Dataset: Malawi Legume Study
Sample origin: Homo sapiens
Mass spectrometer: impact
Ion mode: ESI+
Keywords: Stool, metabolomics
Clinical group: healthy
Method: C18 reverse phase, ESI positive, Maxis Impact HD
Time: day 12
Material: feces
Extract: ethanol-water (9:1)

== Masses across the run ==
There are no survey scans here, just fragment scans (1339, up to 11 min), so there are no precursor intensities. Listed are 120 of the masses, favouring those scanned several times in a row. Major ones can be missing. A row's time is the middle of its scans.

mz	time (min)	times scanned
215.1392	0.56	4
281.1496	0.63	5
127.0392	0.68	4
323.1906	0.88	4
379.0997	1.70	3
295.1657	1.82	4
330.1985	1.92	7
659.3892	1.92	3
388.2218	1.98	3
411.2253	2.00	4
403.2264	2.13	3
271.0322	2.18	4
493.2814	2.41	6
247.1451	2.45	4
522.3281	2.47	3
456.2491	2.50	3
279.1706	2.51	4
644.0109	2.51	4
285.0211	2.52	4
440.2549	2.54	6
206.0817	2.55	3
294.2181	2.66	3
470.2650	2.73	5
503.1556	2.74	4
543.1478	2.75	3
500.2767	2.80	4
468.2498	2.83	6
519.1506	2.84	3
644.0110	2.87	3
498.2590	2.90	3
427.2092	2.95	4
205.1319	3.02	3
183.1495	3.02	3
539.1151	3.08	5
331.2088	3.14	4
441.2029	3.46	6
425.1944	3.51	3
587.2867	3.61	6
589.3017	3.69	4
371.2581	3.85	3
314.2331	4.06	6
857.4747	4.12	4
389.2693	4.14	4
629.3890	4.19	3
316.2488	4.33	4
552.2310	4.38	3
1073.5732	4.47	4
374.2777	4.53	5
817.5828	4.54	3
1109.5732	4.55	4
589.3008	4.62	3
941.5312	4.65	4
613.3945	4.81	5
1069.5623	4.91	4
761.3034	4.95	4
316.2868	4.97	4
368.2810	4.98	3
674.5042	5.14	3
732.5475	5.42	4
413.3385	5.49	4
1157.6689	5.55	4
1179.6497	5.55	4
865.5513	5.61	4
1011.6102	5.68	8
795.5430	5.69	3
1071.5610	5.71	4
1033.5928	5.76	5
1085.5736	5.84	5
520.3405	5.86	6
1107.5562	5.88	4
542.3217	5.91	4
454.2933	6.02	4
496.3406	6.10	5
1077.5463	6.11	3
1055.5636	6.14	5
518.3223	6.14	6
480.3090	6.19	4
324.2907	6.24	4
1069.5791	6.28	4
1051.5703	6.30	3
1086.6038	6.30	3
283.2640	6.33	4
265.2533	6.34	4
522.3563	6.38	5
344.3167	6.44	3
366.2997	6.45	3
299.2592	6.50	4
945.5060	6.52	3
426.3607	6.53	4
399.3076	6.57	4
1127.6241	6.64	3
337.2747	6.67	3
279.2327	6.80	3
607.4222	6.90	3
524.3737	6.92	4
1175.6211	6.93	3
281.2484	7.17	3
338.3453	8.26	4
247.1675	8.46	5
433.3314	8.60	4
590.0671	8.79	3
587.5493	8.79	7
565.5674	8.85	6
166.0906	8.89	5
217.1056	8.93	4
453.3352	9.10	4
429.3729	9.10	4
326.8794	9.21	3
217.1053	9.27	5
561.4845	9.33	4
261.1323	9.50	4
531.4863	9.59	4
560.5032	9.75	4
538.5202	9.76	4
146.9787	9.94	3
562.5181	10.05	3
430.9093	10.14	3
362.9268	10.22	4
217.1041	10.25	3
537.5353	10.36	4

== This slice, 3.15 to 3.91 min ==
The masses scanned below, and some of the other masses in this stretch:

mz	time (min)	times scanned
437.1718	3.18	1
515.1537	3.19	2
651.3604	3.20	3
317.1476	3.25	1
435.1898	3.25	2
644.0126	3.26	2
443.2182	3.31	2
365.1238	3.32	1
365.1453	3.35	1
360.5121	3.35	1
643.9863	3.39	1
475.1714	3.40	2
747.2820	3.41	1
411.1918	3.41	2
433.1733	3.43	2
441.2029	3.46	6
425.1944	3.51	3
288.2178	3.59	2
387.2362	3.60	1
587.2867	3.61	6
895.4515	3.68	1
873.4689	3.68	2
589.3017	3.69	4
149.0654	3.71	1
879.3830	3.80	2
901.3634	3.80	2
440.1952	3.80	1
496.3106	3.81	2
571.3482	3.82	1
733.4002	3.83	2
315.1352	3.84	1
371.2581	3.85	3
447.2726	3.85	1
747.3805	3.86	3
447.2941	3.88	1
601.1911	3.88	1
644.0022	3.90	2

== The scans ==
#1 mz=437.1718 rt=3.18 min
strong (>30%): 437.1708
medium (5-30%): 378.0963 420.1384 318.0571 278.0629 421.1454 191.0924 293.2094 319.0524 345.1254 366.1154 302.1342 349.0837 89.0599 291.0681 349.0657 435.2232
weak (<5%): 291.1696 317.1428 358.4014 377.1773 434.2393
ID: Best ion formula, uncertain: C24H25N2O6+. This scan alone may not settle the call.

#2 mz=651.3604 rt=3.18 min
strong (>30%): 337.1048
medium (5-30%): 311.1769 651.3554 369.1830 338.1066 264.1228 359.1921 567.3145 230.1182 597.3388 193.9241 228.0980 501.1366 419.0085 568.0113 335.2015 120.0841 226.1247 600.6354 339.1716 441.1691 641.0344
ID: Likely formula C32H50N4O10 ([M+H]+, ion C32H51N4O10+). Estimated probability 0.87. Likely class: Carboxylic acids and derivatives. This scan alone may not settle the call.
Peaks: 228.0980 = C9H14N3O4+ | 230.1182 = C14H16NO2+ | 264.1228 = C14H18NO4+ | 311.1769 = C19H23N2O2+ | 335.2015 = C23H27O2+ | 339.1716 = C20H23N2O3+ | 369.1830 = C21H25N2O4+ | 597.3388 = C30H49N2O10+ | 651.3554 = C32H51N4O10+ (precursor)
Chance of each structure for C32H50N4O10 [M+H]+: CC(C)CC(NC(=O)C(Cc1ccccc1)NCC(=O)C(O)C(O)C(O)CO)C(=O)NC(CC(C)C)C(=O)N1CCCC1C(=O)O (in silico) (0.14) | none of these (0.86)

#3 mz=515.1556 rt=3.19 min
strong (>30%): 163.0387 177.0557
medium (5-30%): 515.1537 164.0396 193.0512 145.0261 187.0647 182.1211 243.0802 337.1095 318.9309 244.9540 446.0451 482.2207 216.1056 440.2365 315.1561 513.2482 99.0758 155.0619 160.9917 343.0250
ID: Best ion formula, uncertain: C26H27O11+. Estimated probability 0.55.
Peaks: 163.0387 = C9H7O3+ | 177.0557 = C10H9O3+ | 243.0802 = C18H11O+ | 337.1095 = C20H17O5+ | 515.1537 = C26H27O11+ (precursor)

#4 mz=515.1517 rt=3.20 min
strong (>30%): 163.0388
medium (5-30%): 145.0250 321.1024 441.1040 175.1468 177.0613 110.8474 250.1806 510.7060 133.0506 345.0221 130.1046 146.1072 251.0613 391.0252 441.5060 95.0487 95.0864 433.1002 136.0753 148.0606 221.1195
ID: Tentative formulas, best first: C21H27N2O13+ 0.16. Low-mass fragments fit 95.0864 C7H11+.

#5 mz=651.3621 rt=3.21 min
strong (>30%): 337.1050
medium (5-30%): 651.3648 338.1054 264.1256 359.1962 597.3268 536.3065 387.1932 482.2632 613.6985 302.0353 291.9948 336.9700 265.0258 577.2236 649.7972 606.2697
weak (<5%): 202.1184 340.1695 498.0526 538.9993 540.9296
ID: Likely formula C32H50N4O10 ([M+H]+, ion C32H51N4O10+). This scan alone may not settle the call. Estimated probability 0.81.
Peaks: 202.1184 = C8H16N3O3+ | 264.1256 = C17H16N2O+• | 359.1962 = C20H27N2O4+ | 387.1932 = C21H27N2O5+ | 597.3268 = C32H45N4O7+ | 651.3648 = C32H51N4O10+ (precursor)
Chance of each structure for C32H50N4O10 [M+H]+: CC(C)CC(NC(=O)C(Cc1ccccc1)NCC(=O)C(O)C(O)C(O)CO)C(=O)NC(CC(C)C)C(=O)N1CCCC1C(=O)O (in silico) (0.14) | none of these (0.86)

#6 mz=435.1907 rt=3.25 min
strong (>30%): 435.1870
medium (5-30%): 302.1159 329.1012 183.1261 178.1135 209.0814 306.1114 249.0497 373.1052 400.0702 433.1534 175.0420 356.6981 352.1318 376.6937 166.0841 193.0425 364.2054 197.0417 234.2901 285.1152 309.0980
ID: Best ion formula, uncertain: C23H28N2NaO5+. Another ion of the same compound would help confirm this.

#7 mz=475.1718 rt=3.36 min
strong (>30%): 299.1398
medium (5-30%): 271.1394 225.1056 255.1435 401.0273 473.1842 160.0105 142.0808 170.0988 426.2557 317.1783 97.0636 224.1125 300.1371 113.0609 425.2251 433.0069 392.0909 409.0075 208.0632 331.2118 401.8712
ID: Precursor loses C6H8O6 to 299.1398. Low-mass fragments fit 113.0609 C6H9O2+.

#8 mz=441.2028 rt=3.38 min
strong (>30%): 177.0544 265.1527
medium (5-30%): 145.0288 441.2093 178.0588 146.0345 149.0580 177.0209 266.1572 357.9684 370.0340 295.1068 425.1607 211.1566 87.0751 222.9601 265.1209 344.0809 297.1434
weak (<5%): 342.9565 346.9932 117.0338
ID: Likely Diferuloyl putrescine, COc1cc(C=CC(=O)NCCCCNC(=O)C=Cc2ccc(O)c(OC)c2)ccc1O or a close isomer (C24H28N2O6, [M+H]+). Estimated probability 0.74. Likely class: Cinnamic acids and derivatives.
Peaks: 117.0338 = C8H5O+ | 145.0288 = C9H5O2+ | 177.0544 = C10H9O3+ | 265.1209 = C18H17O2+ | 295.1068 = C17H15N2O3+ | 297.1434 = C14H21N2O5+
Chance of each structure for C24H28N2O6 [M+H]+: Diferuloyl putrescine, COc1cc(C=CC(=O)NCCCCNC(=O)C=Cc2ccc(O)c(OC)c2)ccc1O (0.45) | COc1ccc(C=CC(=O)NCCCCNC(=O)C=Cc2ccc(OC)c(O)c2)cc1O (0.11) | COc1cc(C=CC(=O)NCCCCNC(=O)C=Cc2cccc(O)c2OC)ccc1O (0.04) | none of these (0.40)

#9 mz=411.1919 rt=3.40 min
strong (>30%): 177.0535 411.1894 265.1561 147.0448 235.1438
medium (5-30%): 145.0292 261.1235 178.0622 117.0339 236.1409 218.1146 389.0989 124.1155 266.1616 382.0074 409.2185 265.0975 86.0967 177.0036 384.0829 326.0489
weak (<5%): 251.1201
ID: Tentatively COc1cc(C=CC(=O)NCCCCNC(=O)C=Cc2ccc(O)cc2)ccc1O (C23H26N2O5, [M+H]+). Estimated probability 0.68. Likely class: Cinnamic acids and derivatives.
Peaks: 86.0967 = C5H12N+ | 117.0339 = C8H5O+ | 145.0292 = C9H5O2+ | 147.0448 = C9H7O2+ | 177.0535 = C10H9O3+ | 178.0622 = C10H10O3+• | 235.1438 = C13H19N2O2+ | 236.1409 = C14H20O3+• | 261.1235 = C14H17N2O3+ | 265.0975 = C16H13N2O2+ | 265.1561 = C14H21N2O3+ | 411.1894 = C23H27N2O5+ (precursor)
Chance of each structure for C23H26N2O5 [M+H]+: COc1cc(C=CC(=O)NCCCCNC(=O)C=Cc2ccc(O)cc2)ccc1O (0.68) | Coumaroyl feruloylputrescine, COc1cc(C=CC(=O)N(CCCCN)C(=O)C=Cc2ccc(O)cc2)ccc1O (0.04) | none of these (0.28)

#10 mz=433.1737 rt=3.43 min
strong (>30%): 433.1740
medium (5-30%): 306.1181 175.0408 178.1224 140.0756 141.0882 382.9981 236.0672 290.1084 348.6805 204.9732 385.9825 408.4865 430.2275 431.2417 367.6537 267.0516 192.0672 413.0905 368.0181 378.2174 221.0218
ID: Comes out with scan 9, and the two masses fit one molecule, C23H26N2O5, as [M+H]+ there and [M+Na]+ here. The ion is then C23H26N2NaO5+.

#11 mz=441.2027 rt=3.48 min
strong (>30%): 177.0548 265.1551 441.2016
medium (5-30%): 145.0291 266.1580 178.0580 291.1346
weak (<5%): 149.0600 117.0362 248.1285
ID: C24H28N2O6, seen as [M+H]+. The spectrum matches Diferuloyl putrescine, COc1cc(C=CC(=O)NCCCCNC(=O)C=Cc2ccc(O)c(OC)c2)ccc1O (MSI level 2). Belongs to Benzenoids / Phenols.
Peaks: 145.0291 = C9H5O2+ | 149.0600 = C9H9O2+ from *C=Cc1ccc(O)c(OC)c1 | 177.0548 = C10H9O3+ feruloyl acylium | 248.1285 = C14H18NO3+ from *CCCCNC(=O)C=Cc1ccc(O)c(OC)c1 | 265.1551 = C14H21N2O3+ from *NCCCCNC(=O)C=Cc1ccc(O)c(OC)c1 | 291.1346 = C15H19N2O4+ from *C(=O)NCCCCNC(=O)C=Cc1ccc(O)c(OC)c1 | 441.2016 = C24H29N2O6+ (precursor)

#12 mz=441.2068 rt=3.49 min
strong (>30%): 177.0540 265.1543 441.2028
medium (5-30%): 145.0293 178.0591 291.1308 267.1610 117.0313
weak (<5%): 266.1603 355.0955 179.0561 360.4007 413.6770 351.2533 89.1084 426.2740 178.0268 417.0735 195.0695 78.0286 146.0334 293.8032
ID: Likely Diferuloyl putrescine, COc1cc(C=CC(=O)NCCCCNC(=O)C=Cc2ccc(O)c(OC)c2)ccc1O (C24H28N2O6, [M+H]+). Estimated probability 0.75. Likely class: Cinnamic acids and derivatives.
Peaks: 145.0293 = C9H5O2+ | 177.0540 = C10H9O3+ feruloyl acylium | 265.1543 = C14H21N2O3+ from *NCCCCNC(=O)C=Cc1ccc(O)c(OC)c1 | 441.2028 = C24H29N2O6+ (precursor)
Chance of each structure for C24H28N2O6 [M+H]+: Diferuloyl putrescine, COc1cc(C=CC(=O)NCCCCNC(=O)C=Cc2ccc(O)c(OC)c2)ccc1O (0.75) | none of these (0.25)

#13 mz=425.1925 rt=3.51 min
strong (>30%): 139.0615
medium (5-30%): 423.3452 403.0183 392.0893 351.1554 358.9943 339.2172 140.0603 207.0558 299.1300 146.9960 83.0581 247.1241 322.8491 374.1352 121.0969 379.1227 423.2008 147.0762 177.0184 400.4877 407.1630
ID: Not annotated.

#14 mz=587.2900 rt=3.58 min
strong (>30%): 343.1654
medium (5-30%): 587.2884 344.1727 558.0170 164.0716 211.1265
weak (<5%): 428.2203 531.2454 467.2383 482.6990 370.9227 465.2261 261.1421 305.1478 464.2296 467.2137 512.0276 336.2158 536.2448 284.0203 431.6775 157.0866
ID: Likely formula C33H38N4O6 ([M+H]+, ion C33H39N4O6+). Estimated probability 0.90. Likely class: Tetrapyrroles and derivatives. This scan alone may not settle the call.
Peaks: 164.0716 = C9H10NO2+ | 343.1654 = C19H23N2O4+ | 344.1727 = C19H24N2O4+• | 587.2884 = C33H39N4O6+ (precursor)
Chance of each structure for C33H38N4O6 [M+H]+: C=CC1=C(C)C(Cc2[nH]c(C=C3N=C(CC4NC(=O)C(C)=C4C=C)C(C)=C3CCC(=O)O)c(CCC(=O)O)c2C)NC1=O (in silico) (0.12) | none of these (0.88)

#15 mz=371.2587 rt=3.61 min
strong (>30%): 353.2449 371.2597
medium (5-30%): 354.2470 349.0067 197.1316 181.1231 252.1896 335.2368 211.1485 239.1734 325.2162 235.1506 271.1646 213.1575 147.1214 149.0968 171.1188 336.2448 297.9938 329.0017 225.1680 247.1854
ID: Ion formula C24H35O3+; adduct and structure open. Estimated probability 0.97.
Peaks: 149.0968 = C10H13O+ | 181.1231 = C11H17O2+ | 197.1316 = C15H17+ | 211.1485 = C16H19+ | 325.2162 = C22H29O2+ | 335.2368 = C24H31O+ | 353.2449 = C24H33O2+ | 371.2597 = C24H35O3+ (precursor)

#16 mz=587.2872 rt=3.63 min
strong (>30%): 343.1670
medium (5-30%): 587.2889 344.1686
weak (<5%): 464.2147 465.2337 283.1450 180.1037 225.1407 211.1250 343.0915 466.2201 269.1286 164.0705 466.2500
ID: Likely formula C33H38N4O6 ([M+H]+, ion C33H39N4O6+). Estimated probability 0.95. Likely class: Tetrapyrroles and derivatives.
Peaks: 283.1450 = C17H19N2O2+ | 464.2147 = C26H30N3O5+ | 587.2889 = C33H39N4O6+ (precursor)
Chance of each structure for C33H38N4O6 [M+H]+: C=CC1=C(C)C(Cc2[nH]c(C=C3N=C(CC4NC(=O)C(C)=C4C=C)C(C)=C3CCC(=O)O)c(CCC(=O)O)c2C)NC1=O (in silico) (0.13) | none of these (0.87)

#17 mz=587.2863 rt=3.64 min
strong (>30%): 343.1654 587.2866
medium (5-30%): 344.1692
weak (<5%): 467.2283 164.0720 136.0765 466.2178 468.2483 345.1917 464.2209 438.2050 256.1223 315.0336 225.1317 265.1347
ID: Likely formula C33H38N4O6 ([M+H]+, ion C33H39N4O6+). Estimated probability 0.93. Likely class: Tetrapyrroles and derivatives.
Peaks: 343.1654 = C19H23N2O4+ | 467.2283 = C25H31N4O5+ | 587.2866 = C33H39N4O6+ (precursor)
Chance of each structure for C33H38N4O6 [M+H]+: C=CC1=C(C)C(Cc2[nH]c(C=C3N=C(CC4NC(=O)C(C)=C4C=C)C(C)=C3CCC(=O)O)c(CCC(=O)O)c2C)NC1=O (in silico) (0.13) | none of these (0.87)

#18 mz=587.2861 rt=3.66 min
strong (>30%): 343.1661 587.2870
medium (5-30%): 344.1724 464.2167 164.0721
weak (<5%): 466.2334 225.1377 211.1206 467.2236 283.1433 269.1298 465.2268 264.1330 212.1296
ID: Likely formula C33H38N4O6 ([M+H]+, ion C33H39N4O6+). Estimated probability 0.95. Likely class: Tetrapyrroles and derivatives.
Peaks: 343.1661 = C19H23N2O4+ | 464.2167 = C26H30N3O5+ | 587.2870 = C33H39N4O6+ (precursor)
Chance of each structure for C33H38N4O6 [M+H]+: C=CC1=C(C)C(Cc2[nH]c(C=C3N=C(CC4NC(=O)C(C)=C4C=C)C(C)=C3CCC(=O)O)c(CCC(=O)O)c2C)NC1=O (in silico) (0.13) | none of these (0.87)

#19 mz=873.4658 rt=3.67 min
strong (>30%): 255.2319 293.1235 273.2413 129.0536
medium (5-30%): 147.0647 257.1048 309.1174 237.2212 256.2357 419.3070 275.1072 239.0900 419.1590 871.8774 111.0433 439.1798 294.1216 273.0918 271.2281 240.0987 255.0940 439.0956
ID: Best ion formula, uncertain: C40H73O20+. This scan alone may not settle the call. Estimated probability 0.69.
Peaks: 111.0433 = C6H7O2+ | 129.0536 = C6H9O3+ | 147.0647 = C6H11O4+ | 237.2212 = C16H29O+ | 239.0900 = C12H15O5+ | 240.0987 = C12H16O5+• | 255.2319 = C16H31O2+ | 271.2281 = C16H31O3+ | 273.0918 = C19H13O2+ | 273.2413 = C16H33O3+ | 275.1072 = C19H15O2+ | 293.1235 = C12H21O8+ | 309.1174 = C12H21O9+ | 439.1798 = C18H31O12+
Chance of each structure for C40H72O20 [M+H]+: CCCCCC(CCCCCCCCCC(=O)O)OC1OC(C)C(O)C(O)C1OC1OC(CO)C(O)C(O)C1OC1OC(C)C(OC2OC(C)C(O)C(O)C2O)C(O)C1O (0.09) | CCCCCC(CCCCCCCCCC(=O)O)OC1OC(CO)C(O)C(O)C1OC1OC(C)C(OC2OC(C)C(OC3OC(C)C(O)C(O)C3O)C(O)C2O)C(O)C1O (0.03) | none of these (0.88)

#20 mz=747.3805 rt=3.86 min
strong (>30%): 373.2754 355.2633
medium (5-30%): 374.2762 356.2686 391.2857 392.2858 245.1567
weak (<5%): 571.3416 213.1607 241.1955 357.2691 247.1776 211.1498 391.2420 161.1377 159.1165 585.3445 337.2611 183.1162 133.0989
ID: Likely formula C36H58O16 ([M+H]+, ion C36H59O16+). Estimated probability 0.97. Likely class: Steroids and steroid derivatives.
Peaks: 355.2633 = C24H35O2+ | 373.2754 = C24H37O3+ | 391.2857 = C24H39O4+
Chance of each structure for C36H58O16 [M+H]+: CC(CCC(=O)O)C1CCC2C3C(O)CC4CC(OC5OC(C(=O)O)C(OC6OC(CO)C(O)C(O)C6O)C(O)C5O)CCC4(C)C3CC(O)C12C (in silico) (0.09) | CC(CCC(=O)O)C1CCC2C3C(O)CC4CC(OC5OC(C(=O)O)C(O)C(OC6OC(CO)C(O)C(O)C6O)C5O)CCC4(C)C3CC(O)C12C (in silico) (0.07) | none of these (0.84)

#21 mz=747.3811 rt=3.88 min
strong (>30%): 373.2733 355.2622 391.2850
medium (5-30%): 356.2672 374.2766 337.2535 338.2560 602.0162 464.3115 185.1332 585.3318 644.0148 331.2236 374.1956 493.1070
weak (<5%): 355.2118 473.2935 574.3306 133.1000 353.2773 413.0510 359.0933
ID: Likely formula C36H58O16 ([M+H]+, ion C36H59O16+). Estimated probability 0.93. Likely class: Steroids and steroid derivatives.
Peaks: 133.1000 = C10H13+ | 185.1332 = C14H17+ | 337.2535 = C24H33O+ | 355.2118 = C19H31O6+ | 355.2622 = C24H35O2+ | 359.0933 = C22H15O5+ | 373.2733 = C24H37O3+ | 391.2850 = C24H39O4+ | 473.2935 = C21H45O11+
Chance of each structure for C36H58O16 [M+H]+: CC(CCC(=O)O)C1CCC2C3C(O)CC4CC(OC5OC(C(=O)O)C(OC6OC(CO)C(O)C(O)C6O)C(O)C5O)CCC4(C)C3CC(O)C12C (in silico) (0.09) | CC(CCC(=O)O)C1CCC2C3C(O)CC4CC(OC5OC(C(=O)O)C(O)C(OC6OC(CO)C(O)C(O)C6O)C5O)CCC4(C)C3CC(O)C12C (in silico) (0.07) | none of these (0.84)

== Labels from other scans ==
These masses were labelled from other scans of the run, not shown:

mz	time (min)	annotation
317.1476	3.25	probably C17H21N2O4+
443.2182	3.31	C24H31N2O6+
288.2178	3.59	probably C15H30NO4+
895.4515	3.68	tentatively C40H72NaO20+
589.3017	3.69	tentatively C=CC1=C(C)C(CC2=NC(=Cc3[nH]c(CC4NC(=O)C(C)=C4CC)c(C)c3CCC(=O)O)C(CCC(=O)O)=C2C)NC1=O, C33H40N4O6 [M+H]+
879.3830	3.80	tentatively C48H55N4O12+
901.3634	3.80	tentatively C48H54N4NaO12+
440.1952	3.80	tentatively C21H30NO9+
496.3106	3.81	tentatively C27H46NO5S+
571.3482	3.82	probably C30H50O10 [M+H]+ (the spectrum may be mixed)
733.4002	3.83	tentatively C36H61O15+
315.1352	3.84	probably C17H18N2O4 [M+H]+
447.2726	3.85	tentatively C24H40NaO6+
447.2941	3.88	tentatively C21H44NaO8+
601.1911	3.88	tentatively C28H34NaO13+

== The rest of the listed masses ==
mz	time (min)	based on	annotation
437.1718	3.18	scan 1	tentatively C24H25N2O6+
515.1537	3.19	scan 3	tentatively C26H27O11+
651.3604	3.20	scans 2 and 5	probably C32H50N4O10 [M+H]+
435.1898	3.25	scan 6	tentatively C23H28N2NaO5+
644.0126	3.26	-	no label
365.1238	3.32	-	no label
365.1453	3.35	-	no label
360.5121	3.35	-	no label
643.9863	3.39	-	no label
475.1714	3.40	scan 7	no label
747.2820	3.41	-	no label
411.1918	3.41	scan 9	tentatively COc1cc(C=CC(=O)NCCCCNC(=O)C=Cc2ccc(O)cc2)ccc1O, C23H26N2O5 [M+H]+
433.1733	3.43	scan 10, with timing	probably [M+Na]+ of the molecule that gives 411.1918 (C23H26N2O5)
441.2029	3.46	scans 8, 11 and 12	likely Diferuloyl putrescine or an isomer, C24H28N2O6 [M+H]+
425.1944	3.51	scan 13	no label
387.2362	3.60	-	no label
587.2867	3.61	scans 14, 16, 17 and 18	probably C33H38N4O6 [M+H]+
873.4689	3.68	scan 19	tentatively C40H73O20+
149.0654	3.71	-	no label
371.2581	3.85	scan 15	C24H35O3+
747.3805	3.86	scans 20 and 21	probably C36H58O16 [M+H]+
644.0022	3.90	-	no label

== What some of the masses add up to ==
- At 3.41 min, 2 masses probably come from one molecule, tentatively COc1cc(C=CC(=O)NCCCCNC(=O)C=Cc2ccc(O)cc2)ccc1O (C23H26N2O5): 411.1918 [M+H]+ and 433.1733 [M+Na]+.